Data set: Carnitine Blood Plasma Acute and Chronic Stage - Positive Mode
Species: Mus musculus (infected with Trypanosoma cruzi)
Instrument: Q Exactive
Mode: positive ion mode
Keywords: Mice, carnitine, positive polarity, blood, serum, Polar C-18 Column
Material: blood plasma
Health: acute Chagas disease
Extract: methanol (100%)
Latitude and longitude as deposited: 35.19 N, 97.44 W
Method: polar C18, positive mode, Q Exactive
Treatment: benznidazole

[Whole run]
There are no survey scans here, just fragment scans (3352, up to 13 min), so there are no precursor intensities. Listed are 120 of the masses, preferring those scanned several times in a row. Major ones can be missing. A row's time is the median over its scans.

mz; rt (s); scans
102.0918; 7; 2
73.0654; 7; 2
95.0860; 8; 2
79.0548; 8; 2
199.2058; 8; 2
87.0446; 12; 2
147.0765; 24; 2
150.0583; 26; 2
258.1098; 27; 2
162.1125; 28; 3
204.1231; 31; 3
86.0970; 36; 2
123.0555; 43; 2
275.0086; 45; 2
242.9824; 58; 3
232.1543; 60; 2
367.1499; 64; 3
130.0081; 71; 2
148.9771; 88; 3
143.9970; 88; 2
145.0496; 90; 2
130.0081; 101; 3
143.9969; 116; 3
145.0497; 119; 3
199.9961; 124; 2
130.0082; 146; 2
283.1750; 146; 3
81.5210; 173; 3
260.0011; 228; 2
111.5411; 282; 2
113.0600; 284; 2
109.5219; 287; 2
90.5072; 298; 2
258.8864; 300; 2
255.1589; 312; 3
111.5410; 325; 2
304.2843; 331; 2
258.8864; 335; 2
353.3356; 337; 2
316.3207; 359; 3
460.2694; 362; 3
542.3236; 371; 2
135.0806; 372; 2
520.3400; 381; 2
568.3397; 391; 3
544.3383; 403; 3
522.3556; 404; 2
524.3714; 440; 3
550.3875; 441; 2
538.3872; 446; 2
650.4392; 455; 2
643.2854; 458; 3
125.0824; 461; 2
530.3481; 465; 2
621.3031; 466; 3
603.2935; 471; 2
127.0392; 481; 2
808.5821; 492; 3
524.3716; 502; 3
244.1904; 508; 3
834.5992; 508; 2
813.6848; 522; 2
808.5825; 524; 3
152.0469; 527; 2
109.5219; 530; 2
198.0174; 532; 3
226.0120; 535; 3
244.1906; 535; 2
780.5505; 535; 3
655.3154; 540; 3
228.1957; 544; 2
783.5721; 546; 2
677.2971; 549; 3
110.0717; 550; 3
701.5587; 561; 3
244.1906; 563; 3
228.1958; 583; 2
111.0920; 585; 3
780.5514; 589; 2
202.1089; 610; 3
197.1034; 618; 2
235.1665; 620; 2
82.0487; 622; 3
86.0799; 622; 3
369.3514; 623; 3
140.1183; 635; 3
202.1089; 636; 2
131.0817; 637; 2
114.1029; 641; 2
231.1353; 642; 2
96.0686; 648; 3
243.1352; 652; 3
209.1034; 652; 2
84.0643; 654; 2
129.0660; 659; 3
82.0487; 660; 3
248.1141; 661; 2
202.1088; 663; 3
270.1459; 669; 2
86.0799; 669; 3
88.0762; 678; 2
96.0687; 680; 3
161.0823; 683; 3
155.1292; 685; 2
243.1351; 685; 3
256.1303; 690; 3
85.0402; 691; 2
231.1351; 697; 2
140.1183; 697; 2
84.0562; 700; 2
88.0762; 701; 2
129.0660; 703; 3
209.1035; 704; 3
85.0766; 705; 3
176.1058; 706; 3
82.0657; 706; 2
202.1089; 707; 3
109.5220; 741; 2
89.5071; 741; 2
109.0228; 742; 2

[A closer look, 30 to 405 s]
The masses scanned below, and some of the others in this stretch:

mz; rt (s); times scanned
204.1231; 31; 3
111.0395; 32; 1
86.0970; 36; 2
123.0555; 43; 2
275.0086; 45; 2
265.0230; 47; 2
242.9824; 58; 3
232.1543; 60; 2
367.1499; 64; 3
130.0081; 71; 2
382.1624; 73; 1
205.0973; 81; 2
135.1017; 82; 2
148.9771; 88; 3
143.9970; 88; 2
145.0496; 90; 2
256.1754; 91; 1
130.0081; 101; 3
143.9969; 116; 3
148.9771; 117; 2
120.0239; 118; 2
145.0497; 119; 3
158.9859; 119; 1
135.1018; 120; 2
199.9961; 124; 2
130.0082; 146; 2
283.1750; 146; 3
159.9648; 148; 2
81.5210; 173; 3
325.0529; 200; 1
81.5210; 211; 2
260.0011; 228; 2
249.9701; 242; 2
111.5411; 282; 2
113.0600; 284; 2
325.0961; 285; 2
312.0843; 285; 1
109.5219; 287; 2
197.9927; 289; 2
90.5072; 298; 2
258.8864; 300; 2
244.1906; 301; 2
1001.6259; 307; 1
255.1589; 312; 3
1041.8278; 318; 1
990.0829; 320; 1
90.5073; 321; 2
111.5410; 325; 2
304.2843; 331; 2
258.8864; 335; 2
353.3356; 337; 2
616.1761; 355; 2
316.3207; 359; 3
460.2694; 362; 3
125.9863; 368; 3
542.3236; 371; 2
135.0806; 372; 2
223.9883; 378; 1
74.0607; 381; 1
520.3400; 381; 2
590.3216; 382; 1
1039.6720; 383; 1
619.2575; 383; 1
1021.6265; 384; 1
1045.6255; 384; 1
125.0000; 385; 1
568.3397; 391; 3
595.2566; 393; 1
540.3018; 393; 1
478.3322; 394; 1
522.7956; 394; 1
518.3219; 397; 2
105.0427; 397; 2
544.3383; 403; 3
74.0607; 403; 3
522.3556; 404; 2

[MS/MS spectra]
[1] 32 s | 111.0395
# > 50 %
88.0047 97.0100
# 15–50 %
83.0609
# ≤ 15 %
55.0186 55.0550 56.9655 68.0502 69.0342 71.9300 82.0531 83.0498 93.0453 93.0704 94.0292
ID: No confident match or formula.

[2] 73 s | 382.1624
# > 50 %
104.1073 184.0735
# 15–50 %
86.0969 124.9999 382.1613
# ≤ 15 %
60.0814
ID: Ranked ion formulas (unconfirmed): C15H29NO8P+, score 0.62; C20H25NNaO5+, score 0.30. Assuming C15H29NO8P+: fragment formulas: 184.0735 C5H15NO4P+, 124.9999 C2H6O4P+, 104.1073 C5H14NO+, 86.0969 C5H12N+, 60.0814 C3H10N+.

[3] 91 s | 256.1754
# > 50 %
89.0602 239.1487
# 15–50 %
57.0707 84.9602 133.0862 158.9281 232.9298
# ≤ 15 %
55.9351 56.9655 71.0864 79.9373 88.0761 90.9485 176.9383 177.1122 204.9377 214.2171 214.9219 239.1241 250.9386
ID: [M+NH4]+ of C10H22O6; probably pentaethylene glycol, OCCOCCOCCOCCOCCO or a near isomer.
Ranked candidates for C10H22O6 [M+NH4]+: 38% pentaethylene glycol, OCCOCCOCCOCCOCCO; 62% not listed
Peaks: 239.1487 C10H23O6+ loss of NH3; 177.1122 C8H17O4+; 133.0862 C6H13O3+; 89.0602 C4H9O2+; 71.0864 C5H11+; 57.0707 C4H9+

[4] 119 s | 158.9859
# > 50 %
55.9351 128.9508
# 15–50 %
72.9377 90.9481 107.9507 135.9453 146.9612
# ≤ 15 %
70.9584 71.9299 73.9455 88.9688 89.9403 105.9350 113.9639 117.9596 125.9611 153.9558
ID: Reads as inorganic or metal-containing ion.

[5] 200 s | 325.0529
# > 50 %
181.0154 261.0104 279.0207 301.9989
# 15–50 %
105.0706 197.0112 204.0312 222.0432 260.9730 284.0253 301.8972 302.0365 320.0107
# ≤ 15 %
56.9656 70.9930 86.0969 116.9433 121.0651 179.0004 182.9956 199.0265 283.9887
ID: By mass alone: 121.0651 C8H9O+, 105.0706 C8H9+.

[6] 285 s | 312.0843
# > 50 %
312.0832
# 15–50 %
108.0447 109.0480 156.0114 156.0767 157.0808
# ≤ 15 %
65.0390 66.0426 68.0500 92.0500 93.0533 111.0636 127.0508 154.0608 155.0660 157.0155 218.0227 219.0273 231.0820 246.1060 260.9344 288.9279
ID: Tentatively Sulfadimethoxine, COc1cc(NS(=O)(=O)c2ccc(N)cc2)nc(OC)n1 (C12H14N4O4S, [M+H]+). The selected precursor is its M+1 isotope peak.

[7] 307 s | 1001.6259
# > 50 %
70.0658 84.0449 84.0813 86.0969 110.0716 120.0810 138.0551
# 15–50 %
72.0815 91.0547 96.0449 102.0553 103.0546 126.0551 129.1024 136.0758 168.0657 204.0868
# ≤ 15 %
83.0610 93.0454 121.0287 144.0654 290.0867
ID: By mass alone: 144.0654 C6H10NO3+, 138.0551 C7H8NO2+, 129.1024 C6H13N2O+, 126.0551 C6H8NO2+, 120.0810 C8H10N+, 110.0716 C5H8N3+, 103.0546 C8H7+, 102.0553 C4H8NO2+, 96.0449 C5H6NO+, 93.0454 C5H5N2+, 91.0547 C7H7+, 86.0969 C5H12N+, 84.0813 C5H10N+, 84.0449 C4H6NO+, 83.0610 C4H7N2+, 72.0815 C4H10N+, 70.0658 C4H8N+. Often a marker: 120.0810 (phenylalanine immonium), 110.0716 (histidine immonium), 91.0547 (benzyl or tropylium); isomers are possible.

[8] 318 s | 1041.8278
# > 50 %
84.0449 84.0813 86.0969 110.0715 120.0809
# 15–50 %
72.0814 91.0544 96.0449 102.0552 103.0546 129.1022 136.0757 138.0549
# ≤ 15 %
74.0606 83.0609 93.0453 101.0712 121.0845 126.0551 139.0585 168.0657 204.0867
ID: By mass alone: 126.0551 C6H8NO2+, 120.0809 C8H10N+, 110.0715 C5H8N3+, 103.0546 C8H7+, 102.0552 C4H8NO2+, 101.0712 C4H9N2O+, 96.0449 C5H6NO+, 93.0453 C5H5N2+, 91.0544 C7H7+, 86.0969 C5H12N+, 84.0813 C5H10N+, 84.0449 C4H6NO+, 83.0609 C4H7N2+, 74.0606 C3H8NO+, 72.0814 C4H10N+. Often a marker: 120.0809 (phenylalanine immonium), 110.0715 (histidine immonium), 91.0544 (benzyl or tropylium); isomers are possible.

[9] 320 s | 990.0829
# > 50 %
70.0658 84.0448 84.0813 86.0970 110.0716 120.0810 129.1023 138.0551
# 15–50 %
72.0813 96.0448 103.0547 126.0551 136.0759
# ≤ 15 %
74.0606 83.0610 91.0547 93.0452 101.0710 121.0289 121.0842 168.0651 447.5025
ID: By mass alone: 138.0551 C7H8NO2+, 136.0759 C8H10NO+, 126.0551 C6H8NO2+, 120.0810 C8H10N+, 110.0716 C5H8N3+, 103.0547 C8H7+, 101.0710 C4H9N2O+, 96.0448 C5H6NO+, 93.0452 C5H5N2+, 91.0547 C7H7+, 86.0970 C5H12N+, 84.0813 C5H10N+, 84.0448 C4H6NO+, 83.0610 C4H7N2+, 74.0606 C3H8NO+, 72.0813 C4H10N+, 70.0658 C4H8N+. Often a marker: 136.0759 (tyrosine immonium), 120.0810 (phenylalanine immonium), 110.0716 (histidine immonium); isomers are possible.

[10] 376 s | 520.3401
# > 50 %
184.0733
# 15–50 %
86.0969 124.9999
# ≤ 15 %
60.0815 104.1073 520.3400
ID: Fragments are those of a lysophosphatidylcholine. Mass fits LPC 18:2, C26H50NO7P, as [M+H]+. The chain is known only by its carbons and double bonds.
Peaks: 520.3400 C26H51NO7P+ precursor; 184.0733 C5H15NO4P+; 124.9999 C2H6O4P+; 104.1073 C5H14NO+; 86.0969 C5H12N+; 60.0815 C3H10N+

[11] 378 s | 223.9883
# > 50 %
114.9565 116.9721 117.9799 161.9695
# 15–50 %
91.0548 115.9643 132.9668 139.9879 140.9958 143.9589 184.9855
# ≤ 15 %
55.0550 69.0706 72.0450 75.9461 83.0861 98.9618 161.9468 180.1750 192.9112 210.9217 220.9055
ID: Reads as inorganic or metal-containing ion.

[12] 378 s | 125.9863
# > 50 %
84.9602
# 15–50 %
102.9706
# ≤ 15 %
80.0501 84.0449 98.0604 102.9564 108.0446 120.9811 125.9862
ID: Probably not a sample metabolite as such: calcium adduct ion, CaC3H4NO2+.

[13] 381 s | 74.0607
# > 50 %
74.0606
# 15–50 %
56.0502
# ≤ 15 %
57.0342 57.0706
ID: Best ion formula, uncertain: C3H8NO+.
Ranked candidates for C3H7NO [M+H]+: 15% 2-aminoprop-2-en-1-ol, C=C(N)CO; 11% N-Methylacetamide, CNC(C)=O; 9% Propanamide, CCC(N)=O; 8% 3-aminoprop-2-en-1-ol, NC=CCO; 7% Aminoacetone, CC(=O)CN; 50% not listed
Peaks: 74.0606 C3H8NO+ precursor; 57.0342 C3H5O+ loss of NH3; 56.0502 C3H6N+ loss of H2O

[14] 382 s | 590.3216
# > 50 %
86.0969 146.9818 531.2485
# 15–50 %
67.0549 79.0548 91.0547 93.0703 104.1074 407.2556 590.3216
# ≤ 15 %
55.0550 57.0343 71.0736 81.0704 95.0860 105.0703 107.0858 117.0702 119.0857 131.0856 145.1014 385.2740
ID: Tentatively the lipid LPC 22:6 (C30H50NO7P, [M+Na]+).
Peaks: 590.3216 C30H50NNaO7P+ precursor; 531.2485 C27H41NaO7P+ loss of C3H9N; 146.9818 C2H5NaO4P+; 131.0856 C10H11+; 119.0857 C9H11+; 117.0702 C9H9+; 107.0858 C8H11+; 105.0703 C8H9+; 104.1074 C5H14NO+; 95.0860 C7H11+; 93.0703 C7H9+; 91.0547 C7H7+; 86.0969 C5H12N+; 81.0704 C6H9+; 79.0548 C6H7+; 67.0549 C5H7+; 57.0343 C3H5O+; 55.0550 C4H7+

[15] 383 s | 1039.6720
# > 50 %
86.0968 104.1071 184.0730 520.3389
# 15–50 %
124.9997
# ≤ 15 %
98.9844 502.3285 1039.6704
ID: Elutes with scan 10, and the two masses fit one molecule, C26H50NO7P, as [M+H]+ there and [2M+H]+ here. So this ion is probably C52H101N2O14P2+.
Peaks: 1039.6704 C52H101N2O14P2+ precursor; 184.0730 C5H15NO4P+; 124.9997 C2H6O4P+; 104.1071 C5H14NO+; 98.9844 H4O4P+; 86.0968 C5H12N+

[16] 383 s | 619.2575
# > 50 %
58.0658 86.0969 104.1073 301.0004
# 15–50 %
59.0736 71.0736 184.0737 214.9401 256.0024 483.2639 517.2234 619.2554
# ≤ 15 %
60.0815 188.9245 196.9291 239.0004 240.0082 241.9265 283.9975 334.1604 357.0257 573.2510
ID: By mass alone: 104.1073 C5H14NO+, 86.0969 C5H12N+, 60.0815 C3H10N+, 58.0658 C3H8N+. Often a marker: 104.1073 (choline); isomers are possible.

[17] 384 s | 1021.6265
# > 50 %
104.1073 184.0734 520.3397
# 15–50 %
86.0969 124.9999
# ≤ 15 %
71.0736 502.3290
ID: By mass alone: 104.1073 C5H14NO+, 86.0969 C5H12N+. Often a marker: 104.1073 (choline); isomers are possible.

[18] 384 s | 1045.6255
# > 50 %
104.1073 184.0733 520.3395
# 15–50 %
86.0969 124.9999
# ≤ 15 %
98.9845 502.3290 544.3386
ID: By mass alone: 104.1073 C5H14NO+, 86.0969 C5H12N+. Often a marker: 104.1073 (choline); isomers are possible.

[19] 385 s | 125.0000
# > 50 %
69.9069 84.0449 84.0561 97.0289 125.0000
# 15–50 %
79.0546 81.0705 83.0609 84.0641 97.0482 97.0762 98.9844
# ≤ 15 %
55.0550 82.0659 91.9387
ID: Unassigned.

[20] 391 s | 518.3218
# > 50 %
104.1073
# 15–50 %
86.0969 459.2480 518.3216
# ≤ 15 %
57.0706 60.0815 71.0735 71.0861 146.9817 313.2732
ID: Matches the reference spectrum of LPC 16:0: C24H50NO7P, ion [M+Na]+. (lysophosphatidylcholine).
Peaks: 518.3216 C24H50NNaO7P+ precursor; 459.2480 C21H41NaO7P+ loss of C3H9N; 146.9817 C2H5NaO4P+; 104.1073 C5H14NO+; 86.0969 C5H12N+; 71.0861 C5H11+; 60.0815 C3H10N+; 57.0706 C4H9+

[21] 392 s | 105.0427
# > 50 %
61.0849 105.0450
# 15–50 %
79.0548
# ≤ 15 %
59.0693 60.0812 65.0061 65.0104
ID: No confident match or formula.

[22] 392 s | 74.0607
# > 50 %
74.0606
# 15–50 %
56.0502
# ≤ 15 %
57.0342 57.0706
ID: Best ion formula, uncertain: C3H8NO+.
Ranked candidates for C3H7NO [M+H]+: 15% 2-aminoprop-2-en-1-ol, C=C(N)CO; 11% N-Methylacetamide, CNC(C)=O; 9% Propanamide, CCC(N)=O; 8% 3-aminoprop-2-en-1-ol, NC=CCO; 7% Aminoacetone, CC(=O)CN; 50% not listed
Peaks: 74.0606 C3H8NO+ precursor; 57.0342 C3H5O+ loss of NH3; 56.0502 C3H6N+ loss of H2O

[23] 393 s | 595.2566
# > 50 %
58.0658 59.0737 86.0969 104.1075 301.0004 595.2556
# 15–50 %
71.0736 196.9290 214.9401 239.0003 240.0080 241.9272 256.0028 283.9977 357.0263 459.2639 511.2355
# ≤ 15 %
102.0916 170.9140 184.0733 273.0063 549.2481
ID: By mass alone: 104.1075 C5H14NO+, 102.0916 C5H12NO+, 86.0969 C5H12N+, 58.0658 C3H8N+. Often a marker: 104.1075 (choline); isomers are possible.

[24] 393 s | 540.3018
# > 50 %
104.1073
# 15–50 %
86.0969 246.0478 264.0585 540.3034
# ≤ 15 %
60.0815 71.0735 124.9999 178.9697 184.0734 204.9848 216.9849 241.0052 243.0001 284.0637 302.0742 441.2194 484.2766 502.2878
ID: Appears at about the same time as scan 20, and together they fit one molecule, C24H50NO7P, as [M+Na]+ there and [M+2Na-H]+ here. Without that clue: By mass alone: 104.1073 C5H14NO+, 86.0969 C5H12N+, 60.0815 C3H10N+. Often a marker: 104.1073 (choline); isomers are possible.

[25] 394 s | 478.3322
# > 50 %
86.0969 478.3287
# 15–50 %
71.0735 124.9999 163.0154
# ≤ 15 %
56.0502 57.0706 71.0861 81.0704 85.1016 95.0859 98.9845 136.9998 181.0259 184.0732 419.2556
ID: Probably LPC 16:0, C24H50NO7P, as [M+H-H2O]+.
Peaks: 478.3287 C24H49NO6P+ precursor; 419.2556 C21H40O6P+ loss of C3H9N; 184.0732 C5H15NO4P+; 163.0154 C5H8O4P+; 124.9999 C2H6O4P+; 98.9845 H4O4P+; 95.0859 C7H11+; 86.0969 C5H12N+; 71.0861 C5H11+; 57.0706 C4H9+; 56.0502 C3H6N+

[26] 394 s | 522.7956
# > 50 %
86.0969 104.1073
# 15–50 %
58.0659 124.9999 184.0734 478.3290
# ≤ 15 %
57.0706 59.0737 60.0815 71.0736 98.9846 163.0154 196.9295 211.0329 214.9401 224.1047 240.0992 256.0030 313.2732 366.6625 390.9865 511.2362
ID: By mass alone: 104.1073 C5H14NO+, 86.0969 C5H12N+, 60.0815 C3H10N+, 58.0659 C3H8N+, 57.0706 C4H9+. Often a marker: 104.1073 (choline); isomers are possible.

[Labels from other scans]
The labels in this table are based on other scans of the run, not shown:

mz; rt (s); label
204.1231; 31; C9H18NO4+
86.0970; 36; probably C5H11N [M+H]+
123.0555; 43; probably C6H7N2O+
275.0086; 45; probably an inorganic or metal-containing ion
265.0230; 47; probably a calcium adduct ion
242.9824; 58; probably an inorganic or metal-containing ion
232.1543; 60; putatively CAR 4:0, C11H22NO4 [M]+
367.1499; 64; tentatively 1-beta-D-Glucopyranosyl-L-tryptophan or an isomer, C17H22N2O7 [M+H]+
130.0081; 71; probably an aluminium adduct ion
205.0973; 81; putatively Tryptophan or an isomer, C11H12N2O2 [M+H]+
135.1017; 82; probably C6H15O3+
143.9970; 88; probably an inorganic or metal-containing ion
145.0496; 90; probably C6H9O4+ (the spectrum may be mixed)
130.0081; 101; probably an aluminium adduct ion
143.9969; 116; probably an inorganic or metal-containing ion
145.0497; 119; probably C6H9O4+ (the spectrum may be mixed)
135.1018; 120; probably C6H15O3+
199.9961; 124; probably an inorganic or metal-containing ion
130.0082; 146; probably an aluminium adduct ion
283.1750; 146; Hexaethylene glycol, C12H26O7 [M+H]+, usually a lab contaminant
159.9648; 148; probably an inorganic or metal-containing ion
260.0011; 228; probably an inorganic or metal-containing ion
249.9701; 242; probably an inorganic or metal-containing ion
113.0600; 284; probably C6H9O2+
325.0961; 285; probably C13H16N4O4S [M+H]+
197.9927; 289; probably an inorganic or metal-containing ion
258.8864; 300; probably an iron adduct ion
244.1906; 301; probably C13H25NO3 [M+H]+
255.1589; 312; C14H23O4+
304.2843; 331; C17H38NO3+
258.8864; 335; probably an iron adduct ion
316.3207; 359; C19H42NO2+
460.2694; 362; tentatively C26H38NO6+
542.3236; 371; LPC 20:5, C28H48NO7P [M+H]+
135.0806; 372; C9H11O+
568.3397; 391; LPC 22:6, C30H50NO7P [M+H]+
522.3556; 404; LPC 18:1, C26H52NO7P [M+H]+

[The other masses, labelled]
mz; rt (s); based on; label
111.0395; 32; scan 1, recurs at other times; unknown (perhaps background, or a peak's tail)
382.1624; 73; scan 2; unknown
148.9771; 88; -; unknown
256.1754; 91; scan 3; likely pentaethylene glycol or an isomer, C10H22O6 [M+NH4]+, usually a lab contaminant
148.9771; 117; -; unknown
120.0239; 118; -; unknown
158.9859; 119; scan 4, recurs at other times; probably an inorganic or metal-containing ion (perhaps background, or a peak's tail)
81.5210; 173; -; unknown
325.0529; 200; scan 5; unknown
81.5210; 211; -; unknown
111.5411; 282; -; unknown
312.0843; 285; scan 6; perhaps an isotope peak of C12H15N4O4S+
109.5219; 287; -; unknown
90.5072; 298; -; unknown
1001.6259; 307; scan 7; unknown
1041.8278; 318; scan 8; unknown
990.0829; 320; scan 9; unknown
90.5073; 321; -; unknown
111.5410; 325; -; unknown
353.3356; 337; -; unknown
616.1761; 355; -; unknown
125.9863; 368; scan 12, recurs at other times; probably a calcium adduct ion (perhaps background, or a peak's tail)
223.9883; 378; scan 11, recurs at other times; probably an inorganic or metal-containing ion (perhaps background, or a peak's tail)
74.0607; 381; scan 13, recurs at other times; tentatively C3H8NO+ (perhaps background, or a peak's tail)
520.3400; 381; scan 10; LPC 18:2, C26H50NO7P [M+H]+
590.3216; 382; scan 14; tentatively LPC 22:6, C30H50NO7P [M+Na]+
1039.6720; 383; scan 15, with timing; probably [2M+H]+ of the molecule that gives 520.3400 (LPC 18:2)
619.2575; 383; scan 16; unknown
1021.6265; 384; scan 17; unknown
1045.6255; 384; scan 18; unknown
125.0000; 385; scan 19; unknown
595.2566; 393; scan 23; unknown
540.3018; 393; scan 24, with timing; probably [M+2Na-H]+ of the molecule that gives 518.3219 (putatively LPC 16:0)
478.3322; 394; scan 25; likely LPC 16:0, C24H50NO7P [M+H-H2O]+
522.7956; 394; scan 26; unknown
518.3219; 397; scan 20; putatively LPC 16:0, C24H50NO7P [M+Na]+
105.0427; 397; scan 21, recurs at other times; unknown (perhaps background, or a peak's tail)
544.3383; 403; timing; probably [M+Na]+ of the molecule that gives 522.3556 (LPC 18:1)
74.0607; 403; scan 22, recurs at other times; tentatively C3H8NO+ (perhaps background, or a peak's tail)

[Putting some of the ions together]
- At 381 s, 2 masses probably come from one molecule, LPC 18:2 (C26H50NO7P): 520.3400 [M+H]+ and 1039.6720 [2M+H]+.
- At 397 s, 2 masses probably come from one molecule, putatively LPC 16:0 (C24H50NO7P): 518.3219 [M+Na]+ and 540.3018 [M+2Na-H]+.
- At 404 s, 2 masses probably come from one molecule, LPC 18:1 (C26H52NO7P): 522.3556 [M+H]+ and 544.3383 [M+Na]+.